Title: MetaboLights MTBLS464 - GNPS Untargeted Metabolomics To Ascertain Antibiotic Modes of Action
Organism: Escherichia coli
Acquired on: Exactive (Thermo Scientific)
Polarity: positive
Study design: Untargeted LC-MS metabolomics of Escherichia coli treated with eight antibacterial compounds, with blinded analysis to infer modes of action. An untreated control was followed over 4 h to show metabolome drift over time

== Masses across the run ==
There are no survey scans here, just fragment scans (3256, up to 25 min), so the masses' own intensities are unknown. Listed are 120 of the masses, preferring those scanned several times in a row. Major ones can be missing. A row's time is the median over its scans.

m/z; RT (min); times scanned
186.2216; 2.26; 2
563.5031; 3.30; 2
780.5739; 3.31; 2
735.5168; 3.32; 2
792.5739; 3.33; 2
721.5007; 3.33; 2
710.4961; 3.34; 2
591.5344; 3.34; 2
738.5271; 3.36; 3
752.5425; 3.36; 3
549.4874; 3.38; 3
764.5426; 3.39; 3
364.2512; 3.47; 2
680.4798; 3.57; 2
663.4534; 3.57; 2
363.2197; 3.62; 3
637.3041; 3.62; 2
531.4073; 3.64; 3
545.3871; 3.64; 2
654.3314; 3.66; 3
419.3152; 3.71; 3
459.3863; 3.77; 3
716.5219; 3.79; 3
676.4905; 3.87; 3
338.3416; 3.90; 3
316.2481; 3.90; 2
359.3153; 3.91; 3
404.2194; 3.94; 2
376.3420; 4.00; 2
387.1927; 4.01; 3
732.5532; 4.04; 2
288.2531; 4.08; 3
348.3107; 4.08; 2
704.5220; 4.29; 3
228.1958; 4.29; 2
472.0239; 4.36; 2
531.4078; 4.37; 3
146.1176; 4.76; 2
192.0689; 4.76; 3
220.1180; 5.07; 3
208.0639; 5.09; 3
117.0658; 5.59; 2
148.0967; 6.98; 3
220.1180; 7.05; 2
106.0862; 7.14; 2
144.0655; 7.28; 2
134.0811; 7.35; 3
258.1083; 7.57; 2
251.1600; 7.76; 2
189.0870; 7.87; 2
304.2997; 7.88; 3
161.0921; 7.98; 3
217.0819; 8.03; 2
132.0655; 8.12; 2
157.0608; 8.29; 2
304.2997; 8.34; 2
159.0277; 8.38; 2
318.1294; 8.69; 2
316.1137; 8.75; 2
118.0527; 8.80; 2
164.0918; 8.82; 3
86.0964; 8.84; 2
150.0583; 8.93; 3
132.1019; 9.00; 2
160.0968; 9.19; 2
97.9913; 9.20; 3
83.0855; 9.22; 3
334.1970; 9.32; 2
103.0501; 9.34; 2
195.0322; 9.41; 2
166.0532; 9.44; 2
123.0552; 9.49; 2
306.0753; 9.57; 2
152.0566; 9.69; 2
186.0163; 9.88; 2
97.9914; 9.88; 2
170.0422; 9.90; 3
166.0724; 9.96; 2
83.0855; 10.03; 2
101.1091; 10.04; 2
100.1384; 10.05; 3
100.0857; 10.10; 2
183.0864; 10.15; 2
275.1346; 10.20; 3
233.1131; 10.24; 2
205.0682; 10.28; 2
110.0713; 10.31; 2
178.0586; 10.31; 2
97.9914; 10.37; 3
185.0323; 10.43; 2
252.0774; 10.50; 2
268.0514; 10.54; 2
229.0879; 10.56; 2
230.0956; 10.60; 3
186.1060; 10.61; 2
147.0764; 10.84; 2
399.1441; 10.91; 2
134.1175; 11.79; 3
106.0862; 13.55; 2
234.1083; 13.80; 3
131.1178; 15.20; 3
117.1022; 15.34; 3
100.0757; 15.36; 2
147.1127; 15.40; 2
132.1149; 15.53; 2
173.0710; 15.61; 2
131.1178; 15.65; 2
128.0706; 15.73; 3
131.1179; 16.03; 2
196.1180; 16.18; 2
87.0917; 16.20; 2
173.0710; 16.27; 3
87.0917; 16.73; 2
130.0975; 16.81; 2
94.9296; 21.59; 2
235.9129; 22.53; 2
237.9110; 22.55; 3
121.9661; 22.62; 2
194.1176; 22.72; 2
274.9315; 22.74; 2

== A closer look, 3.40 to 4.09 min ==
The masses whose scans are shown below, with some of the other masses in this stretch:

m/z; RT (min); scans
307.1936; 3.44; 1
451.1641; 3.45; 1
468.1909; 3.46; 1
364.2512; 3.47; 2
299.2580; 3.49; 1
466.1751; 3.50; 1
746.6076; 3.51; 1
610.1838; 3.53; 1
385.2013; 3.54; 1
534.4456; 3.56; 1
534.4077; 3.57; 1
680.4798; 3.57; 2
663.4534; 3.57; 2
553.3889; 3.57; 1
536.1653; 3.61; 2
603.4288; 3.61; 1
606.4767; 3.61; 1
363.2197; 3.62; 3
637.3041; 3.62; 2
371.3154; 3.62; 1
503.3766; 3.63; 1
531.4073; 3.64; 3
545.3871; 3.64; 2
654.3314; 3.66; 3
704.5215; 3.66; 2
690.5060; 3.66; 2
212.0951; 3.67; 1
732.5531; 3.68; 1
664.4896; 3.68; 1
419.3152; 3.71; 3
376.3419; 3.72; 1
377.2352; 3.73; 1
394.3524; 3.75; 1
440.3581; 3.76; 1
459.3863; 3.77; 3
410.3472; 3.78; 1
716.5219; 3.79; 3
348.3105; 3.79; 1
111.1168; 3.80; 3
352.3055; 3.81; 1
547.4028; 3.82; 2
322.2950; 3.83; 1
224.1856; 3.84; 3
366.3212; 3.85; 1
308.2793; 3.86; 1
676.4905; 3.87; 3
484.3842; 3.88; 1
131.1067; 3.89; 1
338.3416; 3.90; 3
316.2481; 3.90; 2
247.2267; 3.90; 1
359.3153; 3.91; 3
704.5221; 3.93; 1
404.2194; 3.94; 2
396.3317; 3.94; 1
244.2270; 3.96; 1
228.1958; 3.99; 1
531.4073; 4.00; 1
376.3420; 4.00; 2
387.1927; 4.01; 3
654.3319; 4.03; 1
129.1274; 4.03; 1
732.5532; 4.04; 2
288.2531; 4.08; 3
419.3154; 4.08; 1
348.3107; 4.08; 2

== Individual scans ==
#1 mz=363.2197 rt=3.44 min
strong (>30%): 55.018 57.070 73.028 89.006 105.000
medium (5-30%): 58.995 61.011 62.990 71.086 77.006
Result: By mass alone: 73.028 C3H5O2+, 71.086 C5H11+, 57.070 C4H9+, 55.018 C3H3O+. Ranked ion formulas (unconfirmed): C18H35O5S+ 0.31.

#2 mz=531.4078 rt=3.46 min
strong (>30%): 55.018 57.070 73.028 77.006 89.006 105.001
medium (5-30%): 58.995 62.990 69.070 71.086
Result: Best ion formula, uncertain: C30H59O5S+. (p = 0.77).
Annotated peaks: m/z 105.001 C3H5O2S+; m/z 89.006 C3H5OS+; m/z 77.006 C2H5OS+; m/z 73.028 C3H5O2+; m/z 71.086 C5H11+; m/z 69.070 C5H9+; m/z 62.990 CH3OS+; m/z 58.995 C2H3S+; m/z 57.070 C4H9+; m/z 55.018 C3H3O+

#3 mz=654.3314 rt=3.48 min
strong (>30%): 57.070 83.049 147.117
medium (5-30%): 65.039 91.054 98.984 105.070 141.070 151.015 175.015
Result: By mass alone: 147.117 C11H15+, 141.070 C11H9+, 105.070 C8H9+, 91.054 C7H7+, 83.049 C5H7O+, 65.039 C5H5+, 57.070 C4H9+.

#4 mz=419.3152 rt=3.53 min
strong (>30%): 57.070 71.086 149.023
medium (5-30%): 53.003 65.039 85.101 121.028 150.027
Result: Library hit: Diisononyl phthalate; C26H42O4; [M+H]+; CC(C)CCCCCCOC(=O)c1ccccc1C(=O)OCCCCCCC(C)C. Stereochemistry is not determined.
Annotated peaks: m/z 149.023 C8H5O3+; m/z 121.028 C7H5O2+; m/z 85.101 C6H13+; m/z 71.086 C5H11+; m/z 65.039 C5H5+; m/z 57.070 C4H9+

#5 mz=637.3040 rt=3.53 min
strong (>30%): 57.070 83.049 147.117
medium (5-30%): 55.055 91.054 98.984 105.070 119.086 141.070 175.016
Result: By mass alone: 147.117 C11H15+, 141.070 C11H9+, 119.086 C9H11+, 105.070 C8H9+, 91.054 C7H7+, 83.049 C5H7O+, 57.070 C4H9+, 55.055 C4H7+. Ranked ion formulas (unconfirmed): C27H50NaO15+ 0.10.

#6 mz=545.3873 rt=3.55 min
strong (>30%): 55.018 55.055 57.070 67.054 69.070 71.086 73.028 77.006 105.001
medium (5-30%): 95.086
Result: Ranked ion formulas (unconfirmed): C30H57O6S+ 0.82. Top candidate: [M+H]+ of C30H56O6S. If C30H57O6S+: peaks explained: 105.001 C3H5O2S+, 95.086 C7H11+, 77.006 C2H5OS+, 73.028 C3H5O2+, 71.086 C5H11+, 69.070 C5H9+, 67.054 C5H7+, 57.070 C4H9+, 55.055 C4H7+, 55.018 C3H3O+.

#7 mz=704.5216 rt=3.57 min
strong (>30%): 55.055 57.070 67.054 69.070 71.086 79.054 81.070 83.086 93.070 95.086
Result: The ion is C38H75NO8P+. (p = 1.00). Class: Glycerophospholipids.
Annotated peaks: m/z 95.086 C7H11+; m/z 93.070 C7H9+; m/z 83.086 C6H11+; m/z 81.070 C6H9+; m/z 79.054 C6H7+; m/z 71.086 C5H11+; m/z 69.070 C5H9+; m/z 67.054 C5H7+; m/z 57.070 C4H9+; m/z 55.055 C4H7+

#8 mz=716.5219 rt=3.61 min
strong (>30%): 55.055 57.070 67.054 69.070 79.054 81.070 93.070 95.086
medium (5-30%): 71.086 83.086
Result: The ion is C39H75NO8P+. (p = 0.97).
Annotated peaks: m/z 95.086 C7H11+; m/z 93.070 C7H9+; m/z 83.086 C6H11+; m/z 81.070 C6H9+; m/z 79.054 C6H7+; m/z 71.086 C5H11+; m/z 69.070 C5H9+; m/z 67.054 C5H7+; m/z 57.070 C4H9+; m/z 55.055 C4H7+

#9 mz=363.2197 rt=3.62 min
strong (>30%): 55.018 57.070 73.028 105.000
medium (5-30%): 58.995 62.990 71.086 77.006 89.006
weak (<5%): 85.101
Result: Formula only (level 4): C18H34O5S, [M+H]+.
Annotated peaks: m/z 105.000 C3H5O2S+; m/z 89.006 C3H5OS+; m/z 85.101 C6H13+; m/z 77.006 C2H5OS+; m/z 73.028 C3H5O2+; m/z 71.086 C5H11+; m/z 62.990 CH3OS+; m/z 58.995 C2H3S+; m/z 57.070 C4H9+; m/z 55.018 C3H3O+

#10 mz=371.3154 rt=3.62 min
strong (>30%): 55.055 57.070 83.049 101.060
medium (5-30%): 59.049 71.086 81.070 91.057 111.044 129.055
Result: Di(2-ethylhexyl) adipate, C22H42O4, [M+H]+, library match (level 2). SMILES C(CCCC(=O)OCC(CC)CCCC)C(=O)OCC(CC)CCCC.
Annotated peaks: m/z 129.055 C6H9O3+; m/z 111.044 C6H7O2+; m/z 101.060 C5H9O2+; m/z 83.049 C5H7O+; m/z 71.086 C5H11+; m/z 59.049 C3H7O+; m/z 57.070 C4H9+ (piece *CCCC); m/z 55.055 C4H7+

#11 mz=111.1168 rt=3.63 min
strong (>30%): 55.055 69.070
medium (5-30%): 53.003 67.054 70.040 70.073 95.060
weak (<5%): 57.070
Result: The ion is C8H15+. (p = 1.00).
Annotated peaks: m/z 69.070 C5H9+; m/z 67.054 C5H7+; m/z 57.070 C4H9+; m/z 55.055 C4H7+

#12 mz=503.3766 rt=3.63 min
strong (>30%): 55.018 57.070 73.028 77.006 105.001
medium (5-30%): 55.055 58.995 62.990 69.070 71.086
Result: Best ion formula, uncertain: C28H55O5S+. (p = 0.82).
Annotated peaks: m/z 105.001 C3H5O2S+; m/z 77.006 C2H5OS+; m/z 73.028 C3H5O2+; m/z 71.086 C5H11+; m/z 69.070 C5H9+; m/z 62.990 CH3OS+; m/z 58.995 C2H3S+; m/z 57.070 C4H9+; m/z 55.055 C4H7+; m/z 55.018 C3H3O+

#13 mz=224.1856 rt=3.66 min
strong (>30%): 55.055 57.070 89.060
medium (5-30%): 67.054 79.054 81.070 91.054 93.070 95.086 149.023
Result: Best structure, with high confidence: Triethylene glycol monobutyl ether, CCCCOCCOCCOCCO (C10H22O4, [M+NH4]+). (p = 0.96). Class: Organooxygen compounds.
Annotated peaks: m/z 95.086 C7H11+; m/z 93.070 C7H9+; m/z 91.054 C7H7+; m/z 89.060 C4H9O2+ (piece *CCOCCO); m/z 81.070 C6H9+; m/z 79.054 C6H7+; m/z 67.054 C5H7+; m/z 57.070 C4H9+ (piece *CCCC); m/z 55.055 C4H7+
Chance of each structure for C10H22O4 [M+NH4]+: Triethylene glycol monobutyl ether, CCCCOCCOCCOCCO, p=0.96; none of these, p=0.04

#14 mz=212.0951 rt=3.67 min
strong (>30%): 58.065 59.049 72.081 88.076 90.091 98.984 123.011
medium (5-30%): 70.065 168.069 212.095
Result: The ion is C7H18NO4S+. (p = 1.00).
Annotated peaks: m/z 212.095 C7H18NO4S+ precursor; m/z 168.069 C5H14NO3S+; m/z 123.011 C3H7O3S+; m/z 90.091 C4H12NO+; m/z 88.076 C4H10NO+; m/z 72.081 C4H10N+; m/z 70.065 C4H8N+; m/z 59.049 C3H7O+; m/z 58.065 C3H8N+

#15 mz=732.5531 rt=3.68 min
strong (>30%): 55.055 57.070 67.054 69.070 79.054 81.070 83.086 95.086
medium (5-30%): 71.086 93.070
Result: The ion is C40H79NO8P+. (p = 0.99).
Annotated peaks: m/z 95.086 C7H11+; m/z 93.070 C7H9+; m/z 83.086 C6H11+; m/z 81.070 C6H9+; m/z 79.054 C6H7+; m/z 71.086 C5H11+; m/z 69.070 C5H9+; m/z 67.054 C5H7+; m/z 57.070 C4H9+; m/z 55.055 C4H7+

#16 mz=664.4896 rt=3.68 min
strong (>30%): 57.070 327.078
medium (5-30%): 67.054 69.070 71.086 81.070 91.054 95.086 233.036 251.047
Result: By mass alone: 95.086 C7H11+, 91.054 C7H7+, 81.070 C6H9+, 71.086 C5H11+, 69.070 C5H9+, 67.054 C5H7+, 57.070 C4H9+. Ranked ion formulas (unconfirmed): C35H71NO8P+ 0.38.

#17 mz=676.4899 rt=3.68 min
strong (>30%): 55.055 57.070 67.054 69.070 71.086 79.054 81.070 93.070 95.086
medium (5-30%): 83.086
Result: Best ion formula, uncertain: C36H71NO8P+. (p = 0.78).
Annotated peaks: m/z 95.086 C7H11+; m/z 93.070 C7H9+; m/z 83.086 C6H11+; m/z 81.070 C6H9+; m/z 79.054 C6H7+; m/z 71.086 C5H11+; m/z 69.070 C5H9+; m/z 67.054 C5H7+; m/z 57.070 C4H9+; m/z 55.055 C4H7+

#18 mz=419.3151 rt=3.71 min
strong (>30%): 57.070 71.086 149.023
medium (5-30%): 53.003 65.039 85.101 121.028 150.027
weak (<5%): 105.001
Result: C26H42O4, seen as [M+H]+. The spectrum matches Diisononyl phthalate, CC(C)CCCCCCOC(=O)c1ccccc1C(=O)OCCCCCCC(C)C (MSI level 2). Regioisomers cannot be ruled out by MS2.
Annotated peaks: m/z 149.023 C8H5O3+; m/z 121.028 C7H5O2+; m/z 85.101 C6H13+; m/z 71.086 C5H11+; m/z 65.039 C5H5+; m/z 57.070 C4H9+

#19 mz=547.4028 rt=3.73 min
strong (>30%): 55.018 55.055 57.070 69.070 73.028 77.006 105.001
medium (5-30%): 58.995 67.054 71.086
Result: Ranked ion formulas (unconfirmed): C30H59O6S+ 0.88. Top candidate: [M+H]+ of C30H58O6S. If C30H59O6S+: fragments: 105.001 C3H5O2S+, 77.006 C2H5OS+, 73.028 C3H5O2+, 71.086 C5H11+, 69.070 C5H9+, 67.054 C5H7+, 58.995 C2H3S+, 57.070 C4H9+, 55.055 C4H7+, 55.018 C3H3O+.

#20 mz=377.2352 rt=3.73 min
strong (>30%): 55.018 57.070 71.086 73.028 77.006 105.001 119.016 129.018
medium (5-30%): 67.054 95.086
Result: Ion C19H37O5S+, likely [M+H]+ of C19H36O5S; structure open. (p = 0.81).
Annotated peaks: m/z 129.018 C5H5O4+; m/z 119.016 C4H7O2S+; m/z 105.001 C3H5O2S+; m/z 95.086 C7H11+; m/z 77.006 C2H5OS+; m/z 73.028 C3H5O2+; m/z 71.086 C5H11+; m/z 67.054 C5H7+; m/z 57.070 C4H9+; m/z 55.018 C3H3O+

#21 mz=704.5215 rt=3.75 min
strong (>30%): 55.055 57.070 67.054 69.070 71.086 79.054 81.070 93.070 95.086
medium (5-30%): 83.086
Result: The ion is C38H75NO8P+. (p = 1.00).
Annotated peaks: m/z 95.086 C7H11+; m/z 93.070 C7H9+; m/z 83.086 C6H11+; m/z 81.070 C6H9+; m/z 79.054 C6H7+; m/z 71.086 C5H11+; m/z 69.070 C5H9+; m/z 67.054 C5H7+; m/z 57.070 C4H9+; m/z 55.055 C4H7+

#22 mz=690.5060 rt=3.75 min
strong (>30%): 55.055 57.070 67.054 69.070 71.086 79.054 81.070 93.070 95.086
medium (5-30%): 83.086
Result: The ion is C37H73NO8P+. (p = 1.00).
Annotated peaks: m/z 95.086 C7H11+; m/z 93.070 C7H9+; m/z 83.086 C6H11+; m/z 81.070 C6H9+; m/z 79.054 C6H7+; m/z 71.086 C5H11+; m/z 69.070 C5H9+; m/z 67.054 C5H7+; m/z 57.070 C4H9+; m/z 55.055 C4H7+

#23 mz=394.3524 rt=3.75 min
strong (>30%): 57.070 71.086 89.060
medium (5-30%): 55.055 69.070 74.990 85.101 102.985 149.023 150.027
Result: Ion C21H48NO5+, likely [M+NH4]+ of C21H44O5; structure open. (p = 0.74).
Annotated peaks: m/z 85.101 C6H13+; m/z 71.086 C5H11+; m/z 69.070 C5H9+; m/z 57.070 C4H9+; m/z 55.055 C4H7+
Chance of each structure for C21H44O5 [M+NH4]+: 2-[2-[2-(2-tridecoxyethoxy)ethoxy]ethoxy]ethanol, CCCCCCCCCCCCCOCCOCCOCCOCCO, p=0.40; none of these, p=0.60

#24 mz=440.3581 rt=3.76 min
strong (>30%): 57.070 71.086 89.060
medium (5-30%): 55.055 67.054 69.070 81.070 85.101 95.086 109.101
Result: Tentatively CCCCCCCCCCOCCOCCOCCOCCOCCOCCO or a related isomer (C22H46O7, [M+NH4]+). (p = 0.57).
Annotated peaks: m/z 109.101 C8H13+; m/z 95.086 C7H11+; m/z 89.060 C4H9O2+; m/z 85.101 C6H13+; m/z 81.070 C6H9+; m/z 71.086 C5H11+; m/z 69.070 C5H9+; m/z 67.054 C5H7+; m/z 57.070 C4H9+; m/z 55.055 C4H7+

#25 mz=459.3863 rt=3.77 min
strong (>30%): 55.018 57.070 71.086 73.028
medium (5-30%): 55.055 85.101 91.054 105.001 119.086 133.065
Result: By mass alone: 119.086 C9H11+, 91.054 C7H7+, 85.101 C6H13+, 73.028 C3H5O2+, 71.086 C5H11+, 57.070 C4H9+, 55.055 C4H7+, 55.018 C3H3O+. Ranked ion formulas (unconfirmed): C27H55O3S+ 0.43.

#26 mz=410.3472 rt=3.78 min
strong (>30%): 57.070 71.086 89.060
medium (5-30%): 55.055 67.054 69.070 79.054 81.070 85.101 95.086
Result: Tentatively 2-[2-[2-[2-(2-undecoxyethoxy)ethoxy]ethoxy]ethoxy]ethanol, CCCCCCCCCCCOCCOCCOCCOCCOCCO or a related isomer (C21H44O6, [M+NH4]+). (p = 0.58).
Annotated peaks: m/z 95.086 C7H11+; m/z 85.101 C6H13+; m/z 81.070 C6H9+; m/z 79.054 C6H7+; m/z 71.086 C5H11+; m/z 69.070 C5H9+; m/z 67.054 C5H7+; m/z 57.070 C4H9+; m/z 55.055 C4H7+

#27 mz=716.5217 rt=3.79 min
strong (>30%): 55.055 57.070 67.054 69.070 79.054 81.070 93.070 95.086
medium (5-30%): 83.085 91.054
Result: The ion is C39H75NO8P+. (p = 0.97).
Annotated peaks: m/z 95.086 C7H11+; m/z 93.070 C7H9+; m/z 91.054 C7H7+; m/z 83.085 C6H11+; m/z 81.070 C6H9+; m/z 79.054 C6H7+; m/z 69.070 C5H9+; m/z 67.054 C5H7+; m/z 57.070 C4H9+; m/z 55.055 C4H7+

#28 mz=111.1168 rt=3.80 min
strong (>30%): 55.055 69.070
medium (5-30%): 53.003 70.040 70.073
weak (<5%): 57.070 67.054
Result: The ion is C8H15+. (p = 1.00).
Annotated peaks: m/z 69.070 C5H9+; m/z 67.054 C5H7+; m/z 55.055 C4H7+

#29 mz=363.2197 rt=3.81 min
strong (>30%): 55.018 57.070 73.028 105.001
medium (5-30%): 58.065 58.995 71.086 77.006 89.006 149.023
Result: Best ion formula, uncertain: C18H35O5S+. The call may need more than this one scan. (p = 0.72).
Annotated peaks: m/z 105.001 C3H5O2S+; m/z 89.006 C3H5OS+; m/z 77.006 C2H5OS+; m/z 73.028 C3H5O2+; m/z 71.086 C5H11+; m/z 58.995 C2H3S+; m/z 57.070 C4H9+; m/z 55.018 C3H3O+

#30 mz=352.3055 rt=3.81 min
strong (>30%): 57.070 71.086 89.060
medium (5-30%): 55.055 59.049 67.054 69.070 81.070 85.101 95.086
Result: Ion C18H42NO5+, likely [M+NH4]+ of C18H38O5; structure open. (p = 0.91).
Annotated peaks: m/z 95.086 C7H11+; m/z 85.101 C6H13+; m/z 81.070 C6H9+; m/z 71.086 C5H11+; m/z 69.070 C5H9+; m/z 67.054 C5H7+; m/z 59.049 C3H7O+; m/z 57.070 C4H9+; m/z 55.055 C4H7+
Chance of each structure for C18H38O5 [M+NH4]+: 2-[2-[2-(2-decoxyethoxy)ethoxy]ethoxy]ethanol, CCCCCCCCCCOCCOCCOCCOCCO, p=0.28; 2-[2-[2-[2-(3-methylnonoxy)ethoxy]ethoxy]ethoxy]ethanol, CCCCCCC(C)CCOCCOCCOCCOCCO, p=0.04; 2-[2-[2-(2-decan-2-yloxyethoxy)ethoxy]ethoxy]ethanol, CCCCCCCCC(C)OCCOCCOCCOCCO, p=0.04; none of these, p=0.64

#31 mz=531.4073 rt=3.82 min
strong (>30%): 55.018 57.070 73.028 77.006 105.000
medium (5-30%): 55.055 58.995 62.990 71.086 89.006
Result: Best ion formula, uncertain: C30H59O5S+. (p = 0.77).
Annotated peaks: m/z 105.000 C3H5O2S+; m/z 89.006 C3H5OS+; m/z 77.006 C2H5OS+; m/z 73.028 C3H5O2+; m/z 71.086 C5H11+; m/z 62.990 CH3OS+; m/z 58.995 C2H3S+; m/z 57.070 C4H9+; m/z 55.055 C4H7+; m/z 55.018 C3H3O+

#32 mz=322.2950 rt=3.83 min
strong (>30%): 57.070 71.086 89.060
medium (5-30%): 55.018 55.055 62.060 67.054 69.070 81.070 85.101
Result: Best ion formula, uncertain: C17H40NO4+. The call may need more than this one scan. (p = 0.72).
Annotated peaks: m/z 85.101 C6H13+; m/z 81.070 C6H9+; m/z 71.086 C5H11+; m/z 69.070 C5H9+; m/z 67.054 C5H7+; m/z 57.070 C4H9+; m/z 55.055 C4H7+; m/z 55.018 C3H3O+
Chance of each structure for C17H36O4 [M+NH4]+: 2-[2-(2-undecoxyethoxy)ethoxy]ethanol, CCCCCCCCCCCOCCOCCOCCO, p=0.31; 2-[2-[2-(8-methyldecoxy)ethoxy]ethoxy]ethanol, CCC(C)CCCCCCCOCCOCCOCCO, p=0.04; 2-[2-[2-(9-methyldecoxy)ethoxy]ethoxy]ethanol, CC(C)CCCCCCCCOCCOCCOCCO, p=0.03; none of these, p=0.62

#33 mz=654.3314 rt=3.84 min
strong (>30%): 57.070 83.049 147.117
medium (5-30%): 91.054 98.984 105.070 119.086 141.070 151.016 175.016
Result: By mass alone: 147.117 C11H15+, 141.070 C11H9+, 119.086 C9H11+, 105.070 C8H9+, 91.054 C7H7+, 83.049 C5H7O+, 57.070 C4H9+.

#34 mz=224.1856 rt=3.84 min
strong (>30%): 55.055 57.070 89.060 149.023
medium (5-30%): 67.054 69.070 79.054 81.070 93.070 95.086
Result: Best structure, with high confidence: Triethylene glycol monobutyl ether, CCCCOCCOCCOCCO (C10H22O4, [M+NH4]+). (p = 0.93).
Annotated peaks: m/z 95.086 C7H11+; m/z 93.070 C7H9+; m/z 89.060 C4H9O2+ (piece *CCOCCO); m/z 81.070 C6H9+; m/z 79.054 C6H7+; m/z 69.070 C5H9+; m/z 67.054 C5H7+; m/z 57.070 C4H9+ (piece *CCCC); m/z 55.055 C4H7+
Chance of each structure for C10H22O4 [M+NH4]+: Triethylene glycol monobutyl ether, CCCCOCCOCCOCCO, p=0.93; none of these, p=0.07

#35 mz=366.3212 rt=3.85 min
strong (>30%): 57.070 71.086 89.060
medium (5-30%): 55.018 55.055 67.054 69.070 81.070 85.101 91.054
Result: Ion C19H44NO5+, likely [M+NH4]+ of C19H40O5; structure open. (p = 0.73).
Annotated peaks: m/z 91.054 C7H7+; m/z 85.101 C6H13+; m/z 81.070 C6H9+; m/z 71.086 C5H11+; m/z 69.070 C5H9+; m/z 67.054 C5H7+; m/z 57.070 C4H9+; m/z 55.055 C4H7+; m/z 55.018 C3H3O+

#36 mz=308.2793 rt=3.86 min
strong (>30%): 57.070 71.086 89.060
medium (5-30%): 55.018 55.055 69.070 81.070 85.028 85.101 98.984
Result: Best ion formula, uncertain: C16H38NO4+. The call may need more than this one scan. (p = 0.79).
Annotated peaks: m/z 85.101 C6H13+; m/z 85.028 C4H5O2+; m/z 81.070 C6H9+; m/z 71.086 C5H11+; m/z 69.070 C5H9+; m/z 57.070 C4H9+; m/z 55.055 C4H7+; m/z 55.018 C3H3O+
Chance of each structure for C16H34O4 [M+NH4]+: 2-[2-(2-decoxyethoxy)ethoxy]ethanol, CCCCCCCCCCOCCOCCOCCO, p=0.19; none of these, p=0.81

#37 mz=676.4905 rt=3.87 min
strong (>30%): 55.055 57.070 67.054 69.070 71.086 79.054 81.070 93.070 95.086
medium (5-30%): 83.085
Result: Level 3: related to PE 34:1, with -C3H6 (-42.0470 Da). That gives C36H70NO8P ([M+H]+). The scaffold is a hypothesis.
Annotated peaks: m/z 95.086 C7H11+; m/z 93.070 C7H9+; m/z 83.085 C6H11+; m/z 81.070 C6H9+; m/z 79.054 C6H7+; m/z 71.086 C5H11+; m/z 69.070 C5H9+; m/z 67.054 C5H7+; m/z 57.070 C4H9+; m/z 55.055 C4H7+

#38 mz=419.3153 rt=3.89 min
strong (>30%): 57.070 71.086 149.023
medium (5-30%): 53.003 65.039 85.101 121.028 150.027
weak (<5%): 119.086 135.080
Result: Tentatively Diisononyl phthalate, CC(C)CCCCCCOC(=O)c1ccccc1C(=O)OCCCCCCC(C)C or a related isomer (C26H42O4, [M+H]+). (p = 0.58). Class: Benzene and substituted derivatives.
Annotated peaks: m/z 149.023 C8H5O3+; m/z 135.080 C9H11O+; m/z 121.028 C7H5O2+; m/z 119.086 C9H11+; m/z 85.101 C6H13+; m/z 71.086 C5H11+; m/z 65.039 C5H5+; m/z 57.070 C4H9+; m/z 53.003 C3HO+

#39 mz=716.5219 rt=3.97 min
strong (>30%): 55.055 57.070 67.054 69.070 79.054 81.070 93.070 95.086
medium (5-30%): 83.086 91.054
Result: The ion is C39H75NO8P+. (p = 0.97).
Annotated peaks: m/z 95.086 C7H11+; m/z 93.070 C7H9+; m/z 91.054 C7H7+; m/z 83.086 C6H11+; m/z 81.070 C6H9+; m/z 79.054 C6H7+; m/z 69.070 C5H9+; m/z 67.054 C5H7+; m/z 57.070 C4H9+; m/z 55.055 C4H7+

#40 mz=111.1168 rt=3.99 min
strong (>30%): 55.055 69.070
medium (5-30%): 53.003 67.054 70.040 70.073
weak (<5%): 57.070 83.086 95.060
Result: The ion is C8H15+. (p = 1.00).
Annotated peaks: m/z 69.070 C5H9+; m/z 67.054 C5H7+; m/z 57.070 C4H9+; m/z 55.055 C4H7+

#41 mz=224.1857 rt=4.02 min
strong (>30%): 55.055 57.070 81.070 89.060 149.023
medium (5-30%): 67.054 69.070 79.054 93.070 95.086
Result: Best structure, with high confidence: Triethylene glycol monobutyl ether, CCCCOCCOCCOCCO (C10H22O4, [M+NH4]+). (p = 0.93).
Annotated peaks: m/z 95.086 C7H11+; m/z 93.070 C7H9+; m/z 89.060 C4H9O2+ (piece *CCOCCO); m/z 81.070 C6H9+; m/z 79.054 C6H7+; m/z 69.070 C5H9+; m/z 67.054 C5H7+; m/z 57.070 C4H9+ (piece *CCCC); m/z 55.055 C4H7+
Chance of each structure for C10H22O4 [M+NH4]+: Triethylene glycol monobutyl ether, CCCCOCCOCCOCCO, p=0.93; none of these, p=0.07

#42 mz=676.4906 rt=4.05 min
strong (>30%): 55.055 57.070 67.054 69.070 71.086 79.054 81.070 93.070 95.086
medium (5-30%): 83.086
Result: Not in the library, but it fragments like PE 34:1 offset by -42.0470 = -C3H6. Ion C36H71NO8P+, neutral C36H70NO8P. The scaffold is a hypothesis.
Annotated peaks: m/z 95.086 C7H11+; m/z 93.070 C7H9+; m/z 83.086 C6H11+; m/z 81.070 C6H9+; m/z 79.054 C6H7+; m/z 71.086 C5H11+; m/z 69.070 C5H9+; m/z 67.054 C5H7+; m/z 57.070 C4H9+; m/z 55.055 C4H7+

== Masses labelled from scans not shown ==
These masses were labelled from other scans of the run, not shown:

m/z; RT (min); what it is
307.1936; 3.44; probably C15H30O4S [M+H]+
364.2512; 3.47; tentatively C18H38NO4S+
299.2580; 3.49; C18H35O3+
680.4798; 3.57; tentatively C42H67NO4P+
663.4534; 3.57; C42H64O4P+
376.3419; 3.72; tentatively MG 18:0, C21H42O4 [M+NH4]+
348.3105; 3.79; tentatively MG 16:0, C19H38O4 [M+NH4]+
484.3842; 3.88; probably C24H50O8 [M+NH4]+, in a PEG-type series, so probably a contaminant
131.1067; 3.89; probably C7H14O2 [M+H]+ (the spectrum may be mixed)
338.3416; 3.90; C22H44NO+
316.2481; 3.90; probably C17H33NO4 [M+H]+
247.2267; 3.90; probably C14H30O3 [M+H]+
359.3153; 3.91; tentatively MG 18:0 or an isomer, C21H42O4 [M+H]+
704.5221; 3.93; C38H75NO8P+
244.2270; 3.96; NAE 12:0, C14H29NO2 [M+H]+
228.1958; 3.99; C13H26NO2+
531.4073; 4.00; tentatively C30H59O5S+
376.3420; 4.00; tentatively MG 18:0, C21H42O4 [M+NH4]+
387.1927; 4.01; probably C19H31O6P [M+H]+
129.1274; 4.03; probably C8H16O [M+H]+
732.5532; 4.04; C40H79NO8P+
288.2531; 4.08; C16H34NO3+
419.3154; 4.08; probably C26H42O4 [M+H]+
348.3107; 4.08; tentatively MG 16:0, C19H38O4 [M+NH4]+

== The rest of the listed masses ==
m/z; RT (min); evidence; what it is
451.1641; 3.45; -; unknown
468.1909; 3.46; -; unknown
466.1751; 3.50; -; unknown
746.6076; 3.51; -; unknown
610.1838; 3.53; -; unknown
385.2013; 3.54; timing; probably [M+Na]+ of the molecule that gives 363.2197 (C18H34O5S)
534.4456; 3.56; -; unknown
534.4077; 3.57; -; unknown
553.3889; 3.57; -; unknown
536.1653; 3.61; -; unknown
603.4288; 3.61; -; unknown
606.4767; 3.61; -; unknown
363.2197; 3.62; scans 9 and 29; probably C18H34O5S [M+H]+
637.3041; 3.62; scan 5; unknown
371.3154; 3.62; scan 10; putatively Di(2-ethylhexyl) adipate, C22H42O4 [M+H]+, usually a lab contaminant
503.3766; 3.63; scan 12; tentatively C28H55O5S+
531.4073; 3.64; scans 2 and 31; tentatively C30H59O5S+
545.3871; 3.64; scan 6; unknown
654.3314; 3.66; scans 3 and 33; unknown
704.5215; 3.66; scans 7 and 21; C38H75NO8P+
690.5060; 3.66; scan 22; C37H73NO8P+
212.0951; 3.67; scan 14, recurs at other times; C7H18NO4S+ (perhaps background, or a peak's tail)
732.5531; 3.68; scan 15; C40H79NO8P+
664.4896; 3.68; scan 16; unknown
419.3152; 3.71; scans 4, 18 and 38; putatively Diisononyl phthalate or an isomer, C26H42O4 [M+H]+, usually a lab contaminant
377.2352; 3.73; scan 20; probably C19H36O5S [M+H]+
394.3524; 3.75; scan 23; probably C21H44O5 [M+NH4]+
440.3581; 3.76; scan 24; tentatively CCCCCCCCCCOCCOCCOCCOCCOCCOCCO or an isomer, C22H46O7 [M+NH4]+, usually a lab contaminant
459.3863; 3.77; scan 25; unknown
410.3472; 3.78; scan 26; tentatively 2-[2-[2-[2-(2-undecoxyethoxy)ethoxy]ethoxy]ethoxy]ethanol or an isomer, C21H44O6 [M+NH4]+, usually a lab contaminant
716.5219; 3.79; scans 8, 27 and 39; C39H75NO8P+
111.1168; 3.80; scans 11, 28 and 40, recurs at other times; C8H15+ (perhaps background, or a peak's tail)
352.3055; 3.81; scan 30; probably C18H38O5 [M+NH4]+, in a PEG-type series, so probably a contaminant
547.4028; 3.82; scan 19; unknown
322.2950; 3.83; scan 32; tentatively C17H40NO4+
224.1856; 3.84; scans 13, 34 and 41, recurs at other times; Triethylene glycol monobutyl ether, C10H22O4 [M+NH4]+, usually a lab contaminant (perhaps background, or a peak's tail)
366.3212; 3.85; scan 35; probably C19H40O5 [M+NH4]+
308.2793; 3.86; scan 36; tentatively C16H38NO4+, in a PEG-type series, so probably a contaminant
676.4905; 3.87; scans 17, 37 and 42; probably C36H70NO8P [M+H]+
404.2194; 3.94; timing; probably [M+NH4]+ of the molecule that gives 387.1927 (C19H31O6P)
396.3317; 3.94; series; probably an ethoxylated polymer, in a series with steps of C2H4O
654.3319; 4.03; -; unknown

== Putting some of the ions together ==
- At 3.62 min, 2 masses probably come from one molecule, C18H34O5S: 363.2197 [M+H]+ and 385.2013 [M+Na]+.
- At 4.01 min, 2 masses probably come from one molecule, C19H31O6P: 387.1927 [M+H]+ and 404.2194 [M+NH4]+.